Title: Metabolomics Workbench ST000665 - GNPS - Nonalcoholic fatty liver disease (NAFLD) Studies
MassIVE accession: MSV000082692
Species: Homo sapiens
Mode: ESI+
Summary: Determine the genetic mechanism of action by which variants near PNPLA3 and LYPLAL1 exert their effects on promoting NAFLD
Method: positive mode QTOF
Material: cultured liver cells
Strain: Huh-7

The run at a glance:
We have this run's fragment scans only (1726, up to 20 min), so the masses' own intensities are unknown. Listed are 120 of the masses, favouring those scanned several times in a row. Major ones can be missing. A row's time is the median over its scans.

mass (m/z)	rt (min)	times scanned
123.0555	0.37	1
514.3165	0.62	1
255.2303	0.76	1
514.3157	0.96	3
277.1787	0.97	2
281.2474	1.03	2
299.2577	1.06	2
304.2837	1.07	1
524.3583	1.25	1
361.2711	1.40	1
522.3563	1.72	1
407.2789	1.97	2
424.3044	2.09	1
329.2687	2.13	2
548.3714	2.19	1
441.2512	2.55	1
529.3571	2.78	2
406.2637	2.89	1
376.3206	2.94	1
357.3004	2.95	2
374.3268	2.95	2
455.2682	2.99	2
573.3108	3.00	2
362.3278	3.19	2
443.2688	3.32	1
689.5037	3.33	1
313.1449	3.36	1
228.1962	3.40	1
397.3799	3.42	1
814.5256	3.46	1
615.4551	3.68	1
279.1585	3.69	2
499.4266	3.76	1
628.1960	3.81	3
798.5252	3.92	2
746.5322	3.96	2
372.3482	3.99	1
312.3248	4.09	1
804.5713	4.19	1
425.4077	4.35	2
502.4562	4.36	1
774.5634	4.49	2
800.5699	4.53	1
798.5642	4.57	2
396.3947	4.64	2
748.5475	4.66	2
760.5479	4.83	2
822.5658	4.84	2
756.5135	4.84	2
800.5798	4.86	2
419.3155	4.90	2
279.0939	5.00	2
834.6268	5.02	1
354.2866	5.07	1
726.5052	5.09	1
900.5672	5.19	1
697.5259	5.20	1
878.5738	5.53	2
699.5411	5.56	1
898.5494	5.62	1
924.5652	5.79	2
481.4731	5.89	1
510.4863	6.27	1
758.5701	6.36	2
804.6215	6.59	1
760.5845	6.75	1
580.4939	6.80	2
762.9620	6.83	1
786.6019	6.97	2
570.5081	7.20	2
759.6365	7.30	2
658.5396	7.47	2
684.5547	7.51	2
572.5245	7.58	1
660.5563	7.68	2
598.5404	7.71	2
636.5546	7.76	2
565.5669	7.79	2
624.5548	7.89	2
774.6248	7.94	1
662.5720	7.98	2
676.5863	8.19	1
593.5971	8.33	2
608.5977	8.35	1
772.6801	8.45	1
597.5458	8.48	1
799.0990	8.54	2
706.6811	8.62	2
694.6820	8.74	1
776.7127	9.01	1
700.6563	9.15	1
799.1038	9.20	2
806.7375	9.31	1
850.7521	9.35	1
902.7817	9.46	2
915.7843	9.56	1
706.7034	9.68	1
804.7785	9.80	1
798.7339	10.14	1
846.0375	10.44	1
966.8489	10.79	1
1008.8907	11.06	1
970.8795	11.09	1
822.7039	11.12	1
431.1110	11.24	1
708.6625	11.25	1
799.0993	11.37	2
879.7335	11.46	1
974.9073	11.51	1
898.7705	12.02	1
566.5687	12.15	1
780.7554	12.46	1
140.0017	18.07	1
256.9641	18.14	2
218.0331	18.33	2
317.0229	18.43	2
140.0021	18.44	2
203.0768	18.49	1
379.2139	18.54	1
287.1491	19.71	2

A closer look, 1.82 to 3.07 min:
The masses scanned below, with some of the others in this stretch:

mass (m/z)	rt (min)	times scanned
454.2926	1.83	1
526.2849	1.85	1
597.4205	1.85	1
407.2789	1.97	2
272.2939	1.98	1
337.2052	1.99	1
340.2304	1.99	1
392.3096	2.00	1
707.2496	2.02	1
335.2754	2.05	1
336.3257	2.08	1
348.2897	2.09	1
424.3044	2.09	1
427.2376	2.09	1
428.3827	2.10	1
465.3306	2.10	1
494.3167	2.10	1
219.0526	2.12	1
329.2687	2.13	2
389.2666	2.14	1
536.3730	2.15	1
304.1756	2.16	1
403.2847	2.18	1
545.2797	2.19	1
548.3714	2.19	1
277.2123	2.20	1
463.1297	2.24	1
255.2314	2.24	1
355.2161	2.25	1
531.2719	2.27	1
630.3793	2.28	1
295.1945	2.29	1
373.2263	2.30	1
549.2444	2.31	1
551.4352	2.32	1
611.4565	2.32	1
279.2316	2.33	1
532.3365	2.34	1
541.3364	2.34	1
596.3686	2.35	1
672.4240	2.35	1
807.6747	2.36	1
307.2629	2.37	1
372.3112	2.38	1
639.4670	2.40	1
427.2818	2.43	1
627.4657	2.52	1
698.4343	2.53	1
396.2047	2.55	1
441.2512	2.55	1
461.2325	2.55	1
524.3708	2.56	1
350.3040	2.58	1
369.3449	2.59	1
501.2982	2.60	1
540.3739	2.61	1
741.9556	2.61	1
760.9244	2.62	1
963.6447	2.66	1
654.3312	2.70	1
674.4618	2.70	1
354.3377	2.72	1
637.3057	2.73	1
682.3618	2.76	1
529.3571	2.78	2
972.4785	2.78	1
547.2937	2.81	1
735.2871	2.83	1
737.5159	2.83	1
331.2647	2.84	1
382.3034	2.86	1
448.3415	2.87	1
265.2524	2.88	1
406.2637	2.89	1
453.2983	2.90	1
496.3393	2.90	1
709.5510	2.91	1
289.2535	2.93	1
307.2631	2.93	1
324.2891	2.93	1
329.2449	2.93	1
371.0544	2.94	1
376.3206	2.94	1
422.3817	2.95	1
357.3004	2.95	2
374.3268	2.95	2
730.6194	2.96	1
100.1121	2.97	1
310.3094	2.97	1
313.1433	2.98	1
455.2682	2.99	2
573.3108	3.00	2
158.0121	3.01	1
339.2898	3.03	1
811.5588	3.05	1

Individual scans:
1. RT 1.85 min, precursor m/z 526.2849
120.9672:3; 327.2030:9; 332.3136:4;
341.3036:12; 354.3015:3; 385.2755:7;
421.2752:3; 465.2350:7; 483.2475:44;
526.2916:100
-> Likely the lipid LPE 20:3 (C25H46NO7P, [M+Na]+). (p = 0.88).
Assigned peaks:
- 526.2916 precursor
- 483.2475 C23H41NaO7P+ (loss of C2H5N)
- 354.3015 C21H40NO3+
- 341.3036 C21H41O3+

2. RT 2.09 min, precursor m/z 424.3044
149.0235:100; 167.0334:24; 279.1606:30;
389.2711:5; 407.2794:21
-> Likely formula C24H38O5 ([M+NH4]+, ion C24H42NO5+). (p = 0.99). Likely class: Benzene and substituted derivatives.
Assigned peaks:
- 407.2794 C24H39O5+ (loss of NH3)
- 389.2711 C24H37O4+ (loss of H2O + NH3)
- 279.1606 C16H23O4+
- 167.0334 C8H7O4+
- 149.0235 C8H5O3+

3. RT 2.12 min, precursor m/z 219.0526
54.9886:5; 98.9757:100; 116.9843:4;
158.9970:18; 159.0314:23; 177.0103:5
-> Likely metal adduct ion. (p = 0.60)

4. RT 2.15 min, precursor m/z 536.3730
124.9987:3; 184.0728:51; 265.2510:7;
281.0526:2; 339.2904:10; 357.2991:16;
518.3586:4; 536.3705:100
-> Likely formula C27H54NO7P ([M+H]+, ion C27H55NO7P+). (p = 0.89).
Assigned peaks:
- 536.3705 precursor
- 518.3586 C27H53NO6P+ (loss of H2O)
- 357.2991 C21H41O4+
- 339.2904 C21H39O3+
- 184.0728 C5H15NO4P+

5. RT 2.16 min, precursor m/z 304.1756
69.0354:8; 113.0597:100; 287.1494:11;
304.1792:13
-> [M+NH4]+ of C14H22O6; a weak lead is C=C(C)C(=O)OCCOCCOCCOC(=O)C(=C)C or something close to it. (p = 0.52). Likely class: Carboxylic acids and derivatives.
Assigned peaks:
- 304.1792 precursor
- 287.1494 C14H23O6+ (loss of NH3)
- 113.0597 C6H9O2+
Ranked candidates for C14H22O6 [M+NH4]+:
- C=C(C)C(=O)OCCOCCOCCOC(=O)C(=C)C 0.47
- other 0.53

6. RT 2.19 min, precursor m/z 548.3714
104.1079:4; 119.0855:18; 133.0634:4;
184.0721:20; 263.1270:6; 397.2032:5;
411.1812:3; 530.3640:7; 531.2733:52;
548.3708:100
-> Lipid: LPC 20:2 (C28H54NO7P, [M+H]+). The chain is known only by its carbons and double bonds.
Assigned peaks:
- 548.3708 precursor
- 530.3640 C28H53NO6P+ (loss of H2O)
- 263.1270 C15H19O4+
- 119.0855 C9H11+
- 104.1079 C5H14NO+

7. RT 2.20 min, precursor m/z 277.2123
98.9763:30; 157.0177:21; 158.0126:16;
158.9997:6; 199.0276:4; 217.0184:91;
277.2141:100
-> Ion formula probably C16H30NaO2+. Another ion of the same compound would help confirm this. Much of the strong signal is not assigned to this ion.

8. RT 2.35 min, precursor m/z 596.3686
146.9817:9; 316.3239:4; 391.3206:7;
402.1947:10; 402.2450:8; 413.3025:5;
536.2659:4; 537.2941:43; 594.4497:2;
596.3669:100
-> Likely the lipid LPC 22:3 (C30H56NO7P, [M+Na]+). (p = 0.71).
Assigned peaks:
- 596.3669 precursor
- 537.2941 C27H47NaO7P+ (loss of C3H9N)
- 316.3239 C19H42NO2+
- 146.9817 C2H5NaO4P+

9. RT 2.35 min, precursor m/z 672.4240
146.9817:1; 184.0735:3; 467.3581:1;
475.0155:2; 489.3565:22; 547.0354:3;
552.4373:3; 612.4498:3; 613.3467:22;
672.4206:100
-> Ion formula probably C33H64NNaO9P+. (p = 0.65).
Assigned peaks:
- 672.4206 precursor
- 613.3467 C30H55NaO9P+ (loss of C3H9N)
- 146.9817 C2H5NaO4P+

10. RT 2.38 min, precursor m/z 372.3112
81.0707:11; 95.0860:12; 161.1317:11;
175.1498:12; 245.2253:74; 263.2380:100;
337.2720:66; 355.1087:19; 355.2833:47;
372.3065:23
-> The ion is C21H42NO4+. (p = 1.00).
Assigned peaks:
- 355.2833 C21H39O4+ (loss of NH3)
- 337.2720 C21H37O3+ (loss of H2O + NH3)
- 263.2380 C18H31O+
- 245.2253 C18H29+
- 161.1317 C12H17+
- 95.0860 C7H11+
- 81.0707 C6H9+

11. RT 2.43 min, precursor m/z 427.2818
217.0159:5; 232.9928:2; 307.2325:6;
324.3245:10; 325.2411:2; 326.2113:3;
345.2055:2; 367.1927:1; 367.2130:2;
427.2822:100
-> The ion is C25H40NaO4+. Another ion of the same compound would help confirm this.

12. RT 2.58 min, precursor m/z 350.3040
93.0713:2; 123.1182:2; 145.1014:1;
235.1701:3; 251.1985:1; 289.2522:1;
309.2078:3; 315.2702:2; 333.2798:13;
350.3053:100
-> The ion is C22H40NO2+. May be an in-source fragment. (p = 0.96).
Assigned peaks:
- 350.3053 precursor
- 333.2798 C22H37O2+ (loss of NH3)
- 315.2702 C22H35O+ (loss of H2O + NH3)
- 289.2522 C20H33O+ (loss of C2H7NO)
- 235.1701 C15H23O2+
- 145.1014 C11H13+
- 123.1182 C9H15+

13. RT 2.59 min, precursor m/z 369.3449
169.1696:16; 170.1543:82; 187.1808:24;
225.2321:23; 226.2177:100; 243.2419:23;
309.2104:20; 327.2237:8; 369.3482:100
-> Likely formula C22H44N2O2 ([M+H]+, ion C22H45N2O2+). (p = 0.97). Likely class: Fatty Acyls.
Assigned peaks:
- 369.3482 precursor
- 243.2419 C14H31N2O+
- 226.2177 C14H28NO+
- 225.2321 C14H29N2+
- 187.1808 C10H23N2O+
- 170.1543 C10H20NO+
- 169.1696 C10H21N2+
Ranked candidates for C22H44N2O2 [M+H]+:
- CCCCCCCCCCCC(=O)NCCNC(=O)CCCCCCC (in silico) 0.20
- other 0.80

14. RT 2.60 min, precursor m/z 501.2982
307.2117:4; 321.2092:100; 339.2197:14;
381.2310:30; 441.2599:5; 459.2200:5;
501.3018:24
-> Formula candidates: C25H45N2O6S+, score 0.16. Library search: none.

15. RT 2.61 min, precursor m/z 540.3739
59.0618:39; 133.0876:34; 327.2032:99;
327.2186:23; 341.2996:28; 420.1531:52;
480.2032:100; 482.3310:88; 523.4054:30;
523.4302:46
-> Formula: undetermined. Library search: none.

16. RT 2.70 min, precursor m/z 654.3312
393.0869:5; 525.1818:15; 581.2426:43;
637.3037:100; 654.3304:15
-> [M+NH4]+ of C33H50O8P2; best candidate, uncertain: CC(C)(C)c1ccc(OP2(=O)OCC3(CO2)COP(=O)(Oc2ccc(C(C)(C)C)cc2C(C)(C)C)OC3)c(C(C)(C)C)c1. (p = 0.63).
Assigned peaks:
- 654.3304 precursor
- 637.3037 C33H51O8P2+ (loss of NH3)
- 581.2426 C29H43O8P2+ (loss of C4H11N)
- 525.1818 C25H35O8P2+
- 393.0869 C15H23O8P2+
Ranked candidates for C33H50O8P2 [M+NH4]+:
- CC(C)(C)c1ccc(OP2(=O)OCC3(CO2)COP(=O)(Oc2ccc(C(C)(C)C)cc2C(C)(C)C)OC3)c(C(C)(C)C)c1 0.63
- other 0.37

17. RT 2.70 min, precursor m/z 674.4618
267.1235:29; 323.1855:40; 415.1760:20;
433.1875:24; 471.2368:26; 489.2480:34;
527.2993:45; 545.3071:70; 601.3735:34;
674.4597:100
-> The ion is C39H64NO8+. (p = 0.94).
Assigned peaks:
- 674.4597 precursor
- 601.3735 C35H53O8+ (loss of C4H11N)
- 489.2480 C27H37O8+
- 433.1875 C23H29O8+
- 323.1855 C18H27O5+
- 267.1235 C14H19O5+

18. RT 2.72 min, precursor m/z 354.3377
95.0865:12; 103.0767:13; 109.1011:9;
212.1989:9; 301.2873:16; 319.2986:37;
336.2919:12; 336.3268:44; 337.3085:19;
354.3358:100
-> The ion is C22H44NO2+. (p = 1.00).
Assigned peaks:
- 354.3358 precursor
- 337.3085 C22H41O2+ (loss of NH3)
- 336.3268 C22H42NO+ (loss of H2O)
- 319.2986 C22H39O+ (loss of H2O + NH3)
- 109.1011 C8H13+
- 95.0865 C7H11+

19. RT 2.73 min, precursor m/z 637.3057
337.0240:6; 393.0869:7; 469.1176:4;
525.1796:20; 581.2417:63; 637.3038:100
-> Appears at about the same time as scan 16, and together they fit one molecule, C33H50O8P2, as [M+NH4]+ there and [M+H]+ here. The ion is then C33H51O8P2+.
Assigned peaks:
- 637.3038 precursor
- 581.2417 C29H43O8P2+ (loss of C4H8)
- 525.1796 C25H35O8P2+
- 469.1176 C21H27O8P2+
- 393.0869 C15H23O8P2+
- 337.0240 C11H15O8P2+

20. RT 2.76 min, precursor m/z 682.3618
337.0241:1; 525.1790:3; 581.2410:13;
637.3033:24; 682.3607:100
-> Mass differences fit C2H7N to 637.3033. Formula candidates: C35H56NO10S+, score 0.11. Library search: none.

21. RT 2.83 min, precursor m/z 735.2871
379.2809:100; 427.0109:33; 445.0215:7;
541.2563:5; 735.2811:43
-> Formula candidates: C40H44N2NaO10+, score 0.15. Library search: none.

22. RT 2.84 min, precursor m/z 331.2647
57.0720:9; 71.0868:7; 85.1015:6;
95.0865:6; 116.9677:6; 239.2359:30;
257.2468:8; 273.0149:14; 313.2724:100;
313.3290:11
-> By mass alone: 95.0865 C7H11+, 85.1015 C6H13+, 71.0868 C5H11+. Formula: undetermined. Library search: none.

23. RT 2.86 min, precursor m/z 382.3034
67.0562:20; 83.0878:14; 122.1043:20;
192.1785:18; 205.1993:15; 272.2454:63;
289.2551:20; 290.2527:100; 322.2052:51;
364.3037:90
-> Ion formula probably C23H41O4+. What was isolated is the M+1 isotope of that ion.

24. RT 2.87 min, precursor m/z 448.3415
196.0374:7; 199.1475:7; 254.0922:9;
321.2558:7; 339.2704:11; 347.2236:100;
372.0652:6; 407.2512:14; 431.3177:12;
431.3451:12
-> Ion formula probably C27H46NO4+. (p = 0.84). Likely class: Steroids and steroid derivatives.
Assigned peaks:
- 431.3177 C27H43O4+ (loss of NH3)
- 347.2236 C21H31O4+
- 339.2704 C24H35O+
- 199.1475 C15H19+
Ranked candidates for C27H42O4 [M+NH4]+:
- Hecogenin, CC1CCC2(OC1)OC1CC3C4CCC5CC(O)CCC5(C)C4CC(=O)C3(C)C1C2C 0.18
- other 0.82

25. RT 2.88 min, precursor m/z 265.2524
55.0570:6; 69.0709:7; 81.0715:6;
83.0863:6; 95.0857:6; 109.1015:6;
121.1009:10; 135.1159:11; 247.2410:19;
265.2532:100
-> The ion is C18H33O+. May be an in-source fragment. (p = 1.00).
Assigned peaks:
- 265.2532 precursor
- 247.2410 C18H31+ (loss of H2O)
- 121.1009 C9H13+
- 109.1015 C8H13+
- 95.0857 C7H11+
- 83.0863 C6H11+
- 69.0709 C5H9+

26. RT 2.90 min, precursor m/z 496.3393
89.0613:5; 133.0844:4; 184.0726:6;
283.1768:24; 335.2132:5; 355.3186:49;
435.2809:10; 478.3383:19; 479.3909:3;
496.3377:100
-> The ion is best explained as C24H51NO7P+.
Assigned peaks:
- 496.3377 precursor
- 184.0726 C5H15NO4P+

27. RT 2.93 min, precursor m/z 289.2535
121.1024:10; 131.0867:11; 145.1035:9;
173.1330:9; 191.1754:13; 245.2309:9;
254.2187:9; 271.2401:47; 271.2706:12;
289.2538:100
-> The ion is C20H33O+.

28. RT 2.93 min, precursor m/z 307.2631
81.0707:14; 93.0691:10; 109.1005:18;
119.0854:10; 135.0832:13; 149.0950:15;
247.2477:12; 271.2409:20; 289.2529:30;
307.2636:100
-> The ion is C20H35O2+. (p = 1.00).
Assigned peaks:
- 307.2636 precursor
- 289.2529 C20H33O+ (loss of H2O)
- 271.2409 C20H31+ (loss of 2 H2O)
- 119.0854 C9H11+
- 109.1005 C8H13+
- 93.0691 C7H9+
- 81.0707 C6H9+

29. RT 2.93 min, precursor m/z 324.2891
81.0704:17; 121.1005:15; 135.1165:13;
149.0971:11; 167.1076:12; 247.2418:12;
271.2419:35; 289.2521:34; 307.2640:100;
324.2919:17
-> Likely the lipid FA 20:3 (C20H34O2, [M+NH4]+). (p = 0.71).
Assigned peaks:
- 324.2919 precursor
- 307.2640 C20H35O2+ (loss of NH3)
- 289.2521 C20H33O+ (loss of H2O + NH3)
- 271.2419 C20H31+ (loss of 2 H2O + NH3)
- 247.2418 C18H31+ (loss of C2H7NO2)
- 167.1076 C10H15O2+
- 149.0971 C10H13O+
- 135.1165 C10H15+
- 121.1005 C9H13+
- 81.0704 C6H9+

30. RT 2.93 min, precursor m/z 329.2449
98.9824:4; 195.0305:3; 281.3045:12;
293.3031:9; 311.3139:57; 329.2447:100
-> Appears at about the same time as scan 29, and together they fit one molecule, C20H34O2, as [M+NH4]+ there and [M+Na]+ here. So this ion is probably C20H34NaO2+.

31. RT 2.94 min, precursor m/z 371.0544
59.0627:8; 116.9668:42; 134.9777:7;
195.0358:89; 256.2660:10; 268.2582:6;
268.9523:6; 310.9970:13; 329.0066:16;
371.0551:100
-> Likely metal adduct ion. (p = 0.78)

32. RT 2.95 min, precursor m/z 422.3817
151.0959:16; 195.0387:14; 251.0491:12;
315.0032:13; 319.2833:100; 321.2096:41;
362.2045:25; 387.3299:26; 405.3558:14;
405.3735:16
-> Ion formula probably C23H52NO5+. A better scan would help confirm this.

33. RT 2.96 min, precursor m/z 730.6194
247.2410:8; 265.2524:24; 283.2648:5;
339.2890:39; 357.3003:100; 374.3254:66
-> Likely the lipid MG 18:1 (C21H40O4, [2M+NH4]+). Another ion of the same compound would help confirm this. (p = 0.83).
Assigned peaks:
- 374.3254 C21H44NO4+
- 357.3003 C21H41O4+
- 339.2890 C21H39O3+
- 283.2648 C18H35O2+
- 265.2524 C18H33O+
- 247.2410 C18H31+

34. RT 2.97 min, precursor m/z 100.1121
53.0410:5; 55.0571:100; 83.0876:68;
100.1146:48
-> Ion formula probably C6H14N+. A better scan would help confirm this.

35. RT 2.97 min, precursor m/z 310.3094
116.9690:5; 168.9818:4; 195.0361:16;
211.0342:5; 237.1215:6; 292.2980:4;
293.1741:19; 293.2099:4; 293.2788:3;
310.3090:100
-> Ion formula probably C20H40NO+.

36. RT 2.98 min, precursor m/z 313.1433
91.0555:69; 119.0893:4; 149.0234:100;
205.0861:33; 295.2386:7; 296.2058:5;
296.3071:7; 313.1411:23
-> Formula candidates: C19H21O4+, score 0.80. The first would be C19H20O4 as [M+H]+. Assuming C19H21O4+: peaks explained: 205.0861 C12H13O3+, 149.0234 C8H5O3+, 91.0555 C7H7+. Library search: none.

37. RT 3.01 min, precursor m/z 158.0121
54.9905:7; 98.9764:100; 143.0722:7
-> Likely inorganic or metal-containing ion. (p = 0.80)

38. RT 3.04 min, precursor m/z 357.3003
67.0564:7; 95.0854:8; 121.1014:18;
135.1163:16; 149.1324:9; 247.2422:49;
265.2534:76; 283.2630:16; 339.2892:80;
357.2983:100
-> Comes out with scan 33, and the two masses fit one molecule, C21H40O4, as [2M+NH4]+ there and [M+H]+ here. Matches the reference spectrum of MG 18:1: C21H40O4, ion [M+H]+.
Assigned peaks:
- 357.2983 precursor
- 339.2892 C21H39O3+ (loss of H2O)
- 283.2630 C18H35O2+ (loss of C3H6O2)
- 265.2534 C18H33O+ (loss of C3H8O3)
- 247.2422 C18H31+
- 149.1324 C11H17+
- 135.1163 C10H15+
- 121.1014 C9H13+
- 95.0854 C7H11+

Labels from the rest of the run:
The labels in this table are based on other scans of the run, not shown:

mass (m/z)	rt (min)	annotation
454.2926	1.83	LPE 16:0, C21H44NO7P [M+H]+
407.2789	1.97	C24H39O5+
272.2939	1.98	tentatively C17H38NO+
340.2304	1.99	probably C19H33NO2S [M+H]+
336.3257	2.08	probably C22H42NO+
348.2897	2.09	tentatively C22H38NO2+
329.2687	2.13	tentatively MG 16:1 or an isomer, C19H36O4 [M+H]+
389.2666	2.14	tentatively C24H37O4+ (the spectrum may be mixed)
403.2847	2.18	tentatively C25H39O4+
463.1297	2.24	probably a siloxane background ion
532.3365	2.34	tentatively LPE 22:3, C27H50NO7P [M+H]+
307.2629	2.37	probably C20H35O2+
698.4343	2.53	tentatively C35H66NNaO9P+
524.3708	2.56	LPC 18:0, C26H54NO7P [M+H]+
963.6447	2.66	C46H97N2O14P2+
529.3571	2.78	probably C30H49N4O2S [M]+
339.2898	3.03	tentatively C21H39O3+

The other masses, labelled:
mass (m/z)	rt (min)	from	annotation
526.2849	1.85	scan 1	likely LPE 20:3, C25H46NO7P [M+Na]+
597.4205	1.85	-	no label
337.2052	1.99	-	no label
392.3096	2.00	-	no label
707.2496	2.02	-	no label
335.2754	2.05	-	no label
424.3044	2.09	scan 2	probably C24H38O5 [M+NH4]+
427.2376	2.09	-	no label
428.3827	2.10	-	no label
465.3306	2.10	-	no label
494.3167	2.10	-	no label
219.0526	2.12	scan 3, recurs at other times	probably a metal adduct ion (perhaps background, or a peak's tail)
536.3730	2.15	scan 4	probably C27H54NO7P [M+H]+
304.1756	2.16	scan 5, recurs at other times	tentatively C=C(C)C(=O)OCCOCCOCCOC(=O)C(=C)C or an isomer, C14H22O6 [M+NH4]+, usually a lab contaminant (perhaps background, or a peak's tail)
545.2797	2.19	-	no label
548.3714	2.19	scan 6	LPC 20:2, C28H54NO7P [M+H]+
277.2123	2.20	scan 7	tentatively C16H30NaO2+ (the spectrum may be mixed)
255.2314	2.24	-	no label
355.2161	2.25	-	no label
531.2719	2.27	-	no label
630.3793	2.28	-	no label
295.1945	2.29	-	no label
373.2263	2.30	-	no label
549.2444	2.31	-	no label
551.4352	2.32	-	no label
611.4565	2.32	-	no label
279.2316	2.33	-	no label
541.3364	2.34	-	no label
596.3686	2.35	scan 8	likely LPC 22:3, C30H56NO7P [M+Na]+
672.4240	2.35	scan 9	tentatively C33H64NNaO9P+
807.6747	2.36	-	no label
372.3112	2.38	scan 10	C21H42NO4+
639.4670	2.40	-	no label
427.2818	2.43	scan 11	probably C25H40NaO4+
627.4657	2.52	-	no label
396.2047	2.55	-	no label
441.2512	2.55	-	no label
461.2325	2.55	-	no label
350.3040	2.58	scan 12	C22H40NO2+
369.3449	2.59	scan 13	probably C22H44N2O2 [M+H]+
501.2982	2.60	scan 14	no label
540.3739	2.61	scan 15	no label
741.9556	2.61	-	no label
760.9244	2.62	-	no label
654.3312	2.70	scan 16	tentatively CC(C)(C)c1ccc(OP2(=O)OCC3(CO2)COP(=O)(Oc2ccc(C(C)(C)C)cc2C(C)(C)C)OC3)c(C(C)(C)C)c1, C33H50O8P2 [M+NH4]+, usually a lab contaminant
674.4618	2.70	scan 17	C39H64NO8+
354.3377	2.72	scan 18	C22H44NO2+
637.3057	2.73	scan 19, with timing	probably [M+H]+ of the molecule that gives 654.3312 (C33H50O8P2), usually a lab contaminant
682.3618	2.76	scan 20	no label
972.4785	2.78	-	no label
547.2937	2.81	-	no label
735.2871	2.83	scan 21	no label
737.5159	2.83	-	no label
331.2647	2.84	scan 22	no label
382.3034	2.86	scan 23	perhaps an isotope peak of C23H41O4+
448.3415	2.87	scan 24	tentatively C27H46NO4+
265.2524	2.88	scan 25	C18H33O+
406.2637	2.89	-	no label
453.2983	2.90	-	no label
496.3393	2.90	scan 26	C24H51NO7P+
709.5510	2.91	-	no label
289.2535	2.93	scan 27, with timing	probably [M+H-H2O]+ of the molecule that gives 324.2891 (likely FA 20:3)
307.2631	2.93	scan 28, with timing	probably [M+H]+ of the molecule that gives 324.2891 (likely FA 20:3)
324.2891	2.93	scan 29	likely FA 20:3, C20H34O2 [M+NH4]+
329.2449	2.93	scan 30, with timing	probably [M+Na]+ of the molecule that gives 324.2891 (likely FA 20:3)
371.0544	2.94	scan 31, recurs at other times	probably a metal adduct ion (perhaps background, or a peak's tail)
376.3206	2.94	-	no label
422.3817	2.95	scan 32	tentatively C23H52NO5+
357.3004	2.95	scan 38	putatively MG 18:1, C21H40O4 [M+H]+
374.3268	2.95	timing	probably [M+NH4]+ of the molecule that gives 357.3004 (putatively MG 18:1)
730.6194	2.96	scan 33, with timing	probably [2M+NH4]+ of the molecule that gives 357.3004 (putatively MG 18:1)
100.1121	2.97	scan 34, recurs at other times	tentatively C6H14N+ (perhaps background, or a peak's tail)
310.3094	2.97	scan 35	tentatively C20H40NO+
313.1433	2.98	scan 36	no label
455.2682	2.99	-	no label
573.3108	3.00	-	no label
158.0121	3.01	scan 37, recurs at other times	probably an inorganic or metal-containing ion (perhaps background, or a peak's tail)
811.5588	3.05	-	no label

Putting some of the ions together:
- At 2.70 min, 2 masses probably come from one molecule, tentatively CC(C)(C)c1ccc(OP2(=O)OCC3(CO2)COP(=O)(Oc2ccc(C(C)(C)C)cc2C(C)(C)C)OC3)c(C(C)(C)C)c1 (C33H50O8P2), usually a lab contaminant: 654.3312 [M+NH4]+ and 637.3057 [M+H]+.
- At 2.93 min, 4 masses probably come from one molecule, likely FA 20:3 (C20H34O2): 324.2891 [M+NH4]+, 307.2631 [M+H]+, 329.2449 [M+Na]+ and 289.2535 [M+H-H2O]+.
- At 2.95 min, 3 masses probably come from one molecule, putatively MG 18:1 (C21H40O4): 357.3004 [M+H]+, 374.3268 [M+NH4]+ and 730.6194 [2M+NH4]+.